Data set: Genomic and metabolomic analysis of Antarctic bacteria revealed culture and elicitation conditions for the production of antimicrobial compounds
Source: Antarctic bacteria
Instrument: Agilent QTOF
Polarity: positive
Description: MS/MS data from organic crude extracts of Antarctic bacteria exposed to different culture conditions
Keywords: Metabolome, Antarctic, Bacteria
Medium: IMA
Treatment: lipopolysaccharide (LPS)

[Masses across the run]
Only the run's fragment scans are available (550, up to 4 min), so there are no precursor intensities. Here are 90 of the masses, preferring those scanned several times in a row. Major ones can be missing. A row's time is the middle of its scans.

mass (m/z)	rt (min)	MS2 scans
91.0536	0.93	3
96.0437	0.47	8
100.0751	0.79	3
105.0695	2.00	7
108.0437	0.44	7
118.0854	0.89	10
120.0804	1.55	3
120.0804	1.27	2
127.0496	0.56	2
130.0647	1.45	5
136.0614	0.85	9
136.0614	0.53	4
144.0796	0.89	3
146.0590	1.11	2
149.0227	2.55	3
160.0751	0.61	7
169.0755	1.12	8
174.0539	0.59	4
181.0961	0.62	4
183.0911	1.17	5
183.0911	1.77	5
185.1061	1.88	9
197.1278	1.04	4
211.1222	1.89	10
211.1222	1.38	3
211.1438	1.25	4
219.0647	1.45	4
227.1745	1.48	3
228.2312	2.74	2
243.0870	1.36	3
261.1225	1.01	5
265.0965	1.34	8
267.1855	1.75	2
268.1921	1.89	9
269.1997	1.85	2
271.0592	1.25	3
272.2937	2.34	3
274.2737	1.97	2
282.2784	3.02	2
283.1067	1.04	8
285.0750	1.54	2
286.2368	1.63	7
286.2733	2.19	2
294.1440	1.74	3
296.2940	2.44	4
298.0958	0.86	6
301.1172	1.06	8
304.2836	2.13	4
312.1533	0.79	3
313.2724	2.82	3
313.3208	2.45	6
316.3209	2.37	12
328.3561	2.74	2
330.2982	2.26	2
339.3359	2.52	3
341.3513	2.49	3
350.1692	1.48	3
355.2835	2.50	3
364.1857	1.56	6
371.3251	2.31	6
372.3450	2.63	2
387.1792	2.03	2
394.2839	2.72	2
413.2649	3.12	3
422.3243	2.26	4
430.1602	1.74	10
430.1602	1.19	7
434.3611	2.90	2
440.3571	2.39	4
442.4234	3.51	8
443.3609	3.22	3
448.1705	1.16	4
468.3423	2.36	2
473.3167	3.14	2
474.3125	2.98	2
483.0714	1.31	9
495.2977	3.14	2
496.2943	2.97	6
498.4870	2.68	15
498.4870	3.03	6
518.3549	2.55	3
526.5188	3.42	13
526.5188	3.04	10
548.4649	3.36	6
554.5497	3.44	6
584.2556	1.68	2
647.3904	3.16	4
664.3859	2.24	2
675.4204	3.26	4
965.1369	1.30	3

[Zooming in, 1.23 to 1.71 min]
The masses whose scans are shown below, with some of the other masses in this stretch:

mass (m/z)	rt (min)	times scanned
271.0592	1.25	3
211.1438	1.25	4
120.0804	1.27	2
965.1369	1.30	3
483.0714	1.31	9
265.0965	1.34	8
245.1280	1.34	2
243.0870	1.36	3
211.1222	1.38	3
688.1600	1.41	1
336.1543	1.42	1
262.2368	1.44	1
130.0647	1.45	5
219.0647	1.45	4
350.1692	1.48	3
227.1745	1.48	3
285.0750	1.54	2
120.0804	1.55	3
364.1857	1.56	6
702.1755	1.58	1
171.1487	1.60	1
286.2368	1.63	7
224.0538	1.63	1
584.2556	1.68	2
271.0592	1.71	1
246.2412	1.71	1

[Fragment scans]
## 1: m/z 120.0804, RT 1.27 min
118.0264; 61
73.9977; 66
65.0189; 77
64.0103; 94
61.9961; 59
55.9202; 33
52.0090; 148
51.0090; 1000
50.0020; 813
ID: Ion formula C8H10N+; adduct and structure open. Confidence 0.99.
Peak formulas, by exact mass: m/z 50.0020 C3N+ (C5H10 lost)

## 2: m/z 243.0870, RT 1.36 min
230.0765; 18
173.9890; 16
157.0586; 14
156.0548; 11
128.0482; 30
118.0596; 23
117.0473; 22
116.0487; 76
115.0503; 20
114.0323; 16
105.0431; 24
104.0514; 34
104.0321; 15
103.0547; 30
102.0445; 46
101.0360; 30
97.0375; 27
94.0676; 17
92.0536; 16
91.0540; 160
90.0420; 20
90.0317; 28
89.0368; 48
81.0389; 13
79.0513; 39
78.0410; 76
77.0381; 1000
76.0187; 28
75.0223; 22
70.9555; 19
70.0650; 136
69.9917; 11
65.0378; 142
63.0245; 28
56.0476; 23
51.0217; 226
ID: Level 3: C12H10N4O2 | [M+H]+ | lumichrome or isomer | Cc1cc2nc3[nH]c(=O)[nH]c(=O)c3nc2cc1C. (Pteridines and derivatives).
Peak formulas, by exact mass: m/z 51.0217 C4H3+; m/z 65.0378 C5H5+; m/z 77.0381 C6H5+; m/z 89.0368 C7H5+; m/z 91.0540 C7H7+; m/z 103.0547 C8H7+; m/z 105.0431 C6H5N2+; m/z 116.0487 C8H6N+; m/z 128.0482 C9H6N+; m/z 156.0548 C9H6N3+ (C3H5NO2 lost)

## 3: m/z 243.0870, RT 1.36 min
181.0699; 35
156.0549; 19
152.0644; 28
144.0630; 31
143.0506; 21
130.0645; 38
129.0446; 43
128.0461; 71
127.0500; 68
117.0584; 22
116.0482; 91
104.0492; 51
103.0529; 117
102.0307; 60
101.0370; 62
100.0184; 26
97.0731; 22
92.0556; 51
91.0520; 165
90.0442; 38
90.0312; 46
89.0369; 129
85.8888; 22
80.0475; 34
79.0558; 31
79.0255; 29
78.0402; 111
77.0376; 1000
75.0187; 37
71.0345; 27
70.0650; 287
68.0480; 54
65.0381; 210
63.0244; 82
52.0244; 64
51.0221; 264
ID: Formula C12H10N4O2, ion [M+H]+. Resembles lumichrome (c1(=O)[nH]c(=O)[nH]c2nc3cc(C)c(C)cc3nc12) but not peak for peak; possibly an isomer.
Peak formulas, by exact mass: m/z 51.0221 C4H3+; m/z 65.0381 C5H5+; m/z 77.0376 C6H5+; m/z 89.0369 C7H5+; m/z 101.0370 C8H5+; m/z 103.0529 C8H7+; m/z 104.0492 C7H6N+; m/z 116.0482 C8H6N+; m/z 128.0461 C4H6N3O2+; m/z 129.0446 C8H5N2+; m/z 130.0645 C9H8N+; m/z 156.0549 C9H6N3+ (C3H5NO2 lost)

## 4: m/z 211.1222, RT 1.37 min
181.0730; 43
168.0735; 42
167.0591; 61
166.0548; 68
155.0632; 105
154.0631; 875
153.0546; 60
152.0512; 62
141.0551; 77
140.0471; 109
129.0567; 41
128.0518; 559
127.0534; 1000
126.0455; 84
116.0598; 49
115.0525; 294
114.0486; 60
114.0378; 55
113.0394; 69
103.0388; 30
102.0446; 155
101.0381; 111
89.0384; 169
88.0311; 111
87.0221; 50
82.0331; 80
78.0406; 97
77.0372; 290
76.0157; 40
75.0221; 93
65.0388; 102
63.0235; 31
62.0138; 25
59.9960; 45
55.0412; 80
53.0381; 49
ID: C14H15N2+; most likely C14H14N2 as [M+H]+. No structure assigned. Confidence 0.94.
Ranked candidates for C14H14N2 [M+H]+: 1-propyl-9H-pyrido[3,4-b]indole, CCCc1nccc2c1[nH]c1ccccc12 (0.41); not listed (0.59)
Peak formulas, by exact mass: m/z 53.0381 C4H5+; m/z 65.0388 C5H5+; m/z 77.0372 C6H5+; m/z 89.0384 C7H5+; m/z 101.0381 C8H5+; m/z 113.0394 C9H5+ (C5H10N2 lost); m/z 115.0525 C9H7+ (C5H8N2 lost); m/z 127.0534 C10H7+ (C4H8N2 lost); m/z 154.0631 C11H8N+ (C3H7N lost); m/z 167.0591 C11H7N2+ (C3H8 lost)

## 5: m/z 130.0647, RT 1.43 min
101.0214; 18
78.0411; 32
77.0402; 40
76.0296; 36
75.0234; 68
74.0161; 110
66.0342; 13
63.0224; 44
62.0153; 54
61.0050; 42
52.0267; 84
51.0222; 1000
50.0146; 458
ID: C9H7N, seen as [M+H]+. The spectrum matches Quinoline, c1ccc2ncccc2c1 (MSI level 2). (Quinolines and derivatives).
Peak formulas, by exact mass: m/z 51.0222 C4H3+ (C5H5N lost); m/z 63.0224 C5H3+ (C4H5N lost)

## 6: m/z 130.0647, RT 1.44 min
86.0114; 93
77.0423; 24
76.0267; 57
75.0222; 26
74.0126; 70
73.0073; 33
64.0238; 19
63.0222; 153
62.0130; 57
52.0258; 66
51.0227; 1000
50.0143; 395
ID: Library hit: Quinoline; C9H7N; [M+H]+; c1ccc2ncccc2c1.
Peak formulas, by exact mass: m/z 51.0227 C4H3+ (C5H5N lost); m/z 63.0222 C5H3+ (C4H5N lost)

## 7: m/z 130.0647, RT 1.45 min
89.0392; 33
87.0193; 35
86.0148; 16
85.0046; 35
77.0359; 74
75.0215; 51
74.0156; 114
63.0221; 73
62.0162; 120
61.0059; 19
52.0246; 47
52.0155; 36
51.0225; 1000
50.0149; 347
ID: Neutral formula C9H7N ([M+H]+); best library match Quinoline, SMILES c1ccc2ncccc2c1. A positional isomer or stereoisomer could give the same spectrum. Belongs to Organoheterocyclic compounds > Quinolines and derivatives.
Peak formulas, by exact mass: m/z 51.0225 C4H3+ (C5H5N lost); m/z 63.0221 C5H3+ (C4H5N lost)

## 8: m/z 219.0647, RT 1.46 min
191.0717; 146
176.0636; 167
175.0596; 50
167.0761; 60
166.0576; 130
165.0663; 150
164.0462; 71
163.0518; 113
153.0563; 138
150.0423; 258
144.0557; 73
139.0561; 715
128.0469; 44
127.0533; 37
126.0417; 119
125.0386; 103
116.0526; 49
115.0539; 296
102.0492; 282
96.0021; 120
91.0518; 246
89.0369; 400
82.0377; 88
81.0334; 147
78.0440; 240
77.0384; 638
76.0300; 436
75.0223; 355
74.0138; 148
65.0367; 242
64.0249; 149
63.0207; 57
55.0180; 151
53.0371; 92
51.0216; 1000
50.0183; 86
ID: Ion formula C12H11O4+; adduct and structure open. Confidence 0.95.
Peak formulas, by exact mass: m/z 51.0216 C4H3+; m/z 53.0371 C4H5+; m/z 55.0180 C3H3O+; m/z 65.0367 C5H5+; m/z 77.0384 C6H5+; m/z 81.0334 C5H5O+; m/z 89.0369 C7H5+; m/z 115.0539 C9H7+

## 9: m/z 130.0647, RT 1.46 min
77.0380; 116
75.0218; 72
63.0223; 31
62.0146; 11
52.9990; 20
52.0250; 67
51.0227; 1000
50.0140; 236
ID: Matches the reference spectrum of Quinoline. Formula C9H7N, ion [M+H]+, structure c1ccc2ncccc2c1.
Peak formulas, by exact mass: m/z 51.0227 C4H3+ (C5H5N lost); m/z 63.0223 C5H3+ (C4H5N lost); m/z 77.0380 C6H5+ phenyl

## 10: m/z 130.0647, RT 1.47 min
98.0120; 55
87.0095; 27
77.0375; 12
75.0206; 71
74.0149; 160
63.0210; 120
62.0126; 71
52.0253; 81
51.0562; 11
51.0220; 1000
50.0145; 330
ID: [M+H]+ of Quinoline (C9H7N); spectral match. c1ccc2ncccc2c1.
Peak formulas, by exact mass: m/z 51.0220 C4H3+ (C5H5N lost); m/z 77.0375 C6H5+ phenyl

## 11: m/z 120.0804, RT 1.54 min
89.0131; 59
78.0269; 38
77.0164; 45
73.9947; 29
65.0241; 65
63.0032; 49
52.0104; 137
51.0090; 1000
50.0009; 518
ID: Ion formula C8H10N+; adduct and structure open. Confidence 0.99.
Peak formulas, by exact mass: m/z 50.0009 C3N+ (C5H10 lost)

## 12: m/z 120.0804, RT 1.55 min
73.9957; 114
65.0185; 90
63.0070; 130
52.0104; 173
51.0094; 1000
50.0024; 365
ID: Ion formula C8H10N+; adduct and structure open. Confidence 0.99.
Peak formulas, by exact mass: m/z 50.0024 C3N+ (C5H10 lost)

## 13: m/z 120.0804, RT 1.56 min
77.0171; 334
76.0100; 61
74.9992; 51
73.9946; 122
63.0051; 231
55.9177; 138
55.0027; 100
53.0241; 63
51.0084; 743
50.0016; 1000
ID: Best ion formula, uncertain: C8H10N+. This scan alone may not settle the call. Some main peaks are unassigned, so the spectrum may be mixed.

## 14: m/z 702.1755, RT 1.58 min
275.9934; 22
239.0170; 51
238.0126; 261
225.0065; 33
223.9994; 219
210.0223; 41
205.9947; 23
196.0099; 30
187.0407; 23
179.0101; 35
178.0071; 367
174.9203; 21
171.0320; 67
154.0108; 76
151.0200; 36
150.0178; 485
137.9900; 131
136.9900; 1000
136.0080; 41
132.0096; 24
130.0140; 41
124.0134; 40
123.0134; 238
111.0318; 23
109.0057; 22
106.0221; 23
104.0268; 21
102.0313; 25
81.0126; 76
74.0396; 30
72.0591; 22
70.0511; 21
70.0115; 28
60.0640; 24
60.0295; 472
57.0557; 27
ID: Best ion formula, uncertain: C31H32N3O16+. This scan alone may not settle the call. Some main peaks are unassigned, so the spectrum may be mixed.

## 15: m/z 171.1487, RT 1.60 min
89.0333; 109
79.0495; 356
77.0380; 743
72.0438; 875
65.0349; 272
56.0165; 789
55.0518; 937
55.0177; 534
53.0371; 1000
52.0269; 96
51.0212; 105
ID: C9H19N2O+; most likely C9H18N2O as [M+H]+. No structure assigned. Confidence 0.74.
Ranked candidates for C9H18N2O [M+H]+: 5-(2,2-dimethylhydrazinyl)hept-4-en-3-one, CCC(=O)C=C(CC)NN(C)C (0.12); 3-Cyclohexyl-1,1-dimethylurea, CN(C)C(=O)NC1CCCCC1 (0.04); not listed (0.84)
Peak formulas, by exact mass: m/z 51.0212 C4H3+; m/z 53.0371 C4H5+; m/z 55.0177 C3H3O+; m/z 72.0438 C3H6NO+ (C6H13N lost); m/z 77.0380 C6H5+

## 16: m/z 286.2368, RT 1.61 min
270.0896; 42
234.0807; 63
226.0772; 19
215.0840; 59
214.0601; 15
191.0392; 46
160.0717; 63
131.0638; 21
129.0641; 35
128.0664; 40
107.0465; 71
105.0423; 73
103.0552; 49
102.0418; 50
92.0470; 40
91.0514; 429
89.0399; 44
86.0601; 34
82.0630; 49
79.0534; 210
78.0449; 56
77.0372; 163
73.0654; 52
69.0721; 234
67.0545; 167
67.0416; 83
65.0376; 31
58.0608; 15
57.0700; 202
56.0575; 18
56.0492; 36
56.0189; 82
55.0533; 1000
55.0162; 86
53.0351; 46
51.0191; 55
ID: Ion formula C16H32NO3+; adduct and structure open. Confidence 0.95.
Peak formulas, by exact mass: m/z 55.0162 C3H3O+; m/z 55.0533 C4H7+; m/z 57.0700 C4H9+; m/z 67.0545 C5H7+; m/z 73.0654 C4H9O+; m/z 77.0372 C6H5+; m/z 79.0534 C6H7+; m/z 89.0399 C7H5+; m/z 103.0552 C8H7+

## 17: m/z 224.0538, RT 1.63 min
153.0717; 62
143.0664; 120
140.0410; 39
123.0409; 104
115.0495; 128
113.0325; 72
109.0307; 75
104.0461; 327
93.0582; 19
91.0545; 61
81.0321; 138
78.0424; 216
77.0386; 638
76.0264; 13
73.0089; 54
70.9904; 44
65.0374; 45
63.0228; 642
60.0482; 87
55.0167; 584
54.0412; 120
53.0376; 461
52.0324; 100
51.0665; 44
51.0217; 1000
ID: Ion formula C10H10NO5+; adduct and structure open. Confidence 0.94.
Peak formulas, by exact mass: m/z 51.0217 C4H3+; m/z 53.0376 C4H5+; m/z 55.0167 C3H3O+; m/z 63.0228 C5H3+; m/z 65.0374 C5H5+; m/z 77.0386 C6H5+; m/z 81.0321 C5H5O+; m/z 91.0545 C7H7+

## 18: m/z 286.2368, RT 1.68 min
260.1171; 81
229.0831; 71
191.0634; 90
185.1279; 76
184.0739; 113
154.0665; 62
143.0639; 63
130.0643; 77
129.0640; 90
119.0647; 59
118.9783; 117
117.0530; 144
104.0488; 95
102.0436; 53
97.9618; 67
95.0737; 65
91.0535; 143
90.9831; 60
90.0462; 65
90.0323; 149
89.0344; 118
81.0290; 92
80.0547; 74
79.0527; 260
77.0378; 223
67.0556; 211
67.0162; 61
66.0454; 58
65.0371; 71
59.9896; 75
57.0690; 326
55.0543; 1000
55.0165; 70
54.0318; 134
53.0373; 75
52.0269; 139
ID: Best ion formula, uncertain: C16H32NO3+. Confidence 0.57.
Peak formulas, by exact mass: m/z 53.0373 C4H5+; m/z 55.0165 C3H3O+; m/z 55.0543 C4H7+; m/z 57.0690 C4H9+; m/z 65.0371 C5H5+; m/z 67.0162 C4H3O+; m/z 67.0556 C5H7+; m/z 77.0378 C6H5+; m/z 79.0527 C6H7+; m/z 90.0323 C6H4N+; m/z 91.0535 C7H7+; m/z 104.0488 C7H6N+; m/z 117.0530 C5H9O3+

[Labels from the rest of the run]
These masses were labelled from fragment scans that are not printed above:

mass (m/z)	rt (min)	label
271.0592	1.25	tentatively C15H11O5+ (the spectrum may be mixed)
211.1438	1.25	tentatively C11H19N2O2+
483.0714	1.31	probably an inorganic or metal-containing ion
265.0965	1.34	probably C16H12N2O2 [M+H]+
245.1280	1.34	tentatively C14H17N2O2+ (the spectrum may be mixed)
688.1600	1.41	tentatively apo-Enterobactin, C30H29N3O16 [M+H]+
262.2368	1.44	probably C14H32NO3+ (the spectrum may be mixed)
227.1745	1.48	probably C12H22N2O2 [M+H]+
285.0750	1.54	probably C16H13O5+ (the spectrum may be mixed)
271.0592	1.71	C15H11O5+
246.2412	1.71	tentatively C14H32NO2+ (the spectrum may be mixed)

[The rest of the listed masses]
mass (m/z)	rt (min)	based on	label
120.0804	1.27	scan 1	C8H10N+
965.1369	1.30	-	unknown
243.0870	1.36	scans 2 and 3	tentatively lumichrome or an isomer, C12H10N4O2 [M+H]+
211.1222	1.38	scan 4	probably C14H14N2 [M+H]+
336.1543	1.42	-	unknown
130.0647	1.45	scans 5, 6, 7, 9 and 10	putatively Quinoline, C9H7N [M+H]+
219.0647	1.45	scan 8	C12H11O4+
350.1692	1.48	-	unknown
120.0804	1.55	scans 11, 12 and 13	C8H10N+
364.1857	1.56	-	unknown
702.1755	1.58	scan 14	tentatively C31H32N3O16+ (the spectrum may be mixed)
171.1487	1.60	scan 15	probably C9H18N2O [M+H]+
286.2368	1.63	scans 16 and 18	C16H32NO3+
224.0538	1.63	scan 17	C10H10NO5+
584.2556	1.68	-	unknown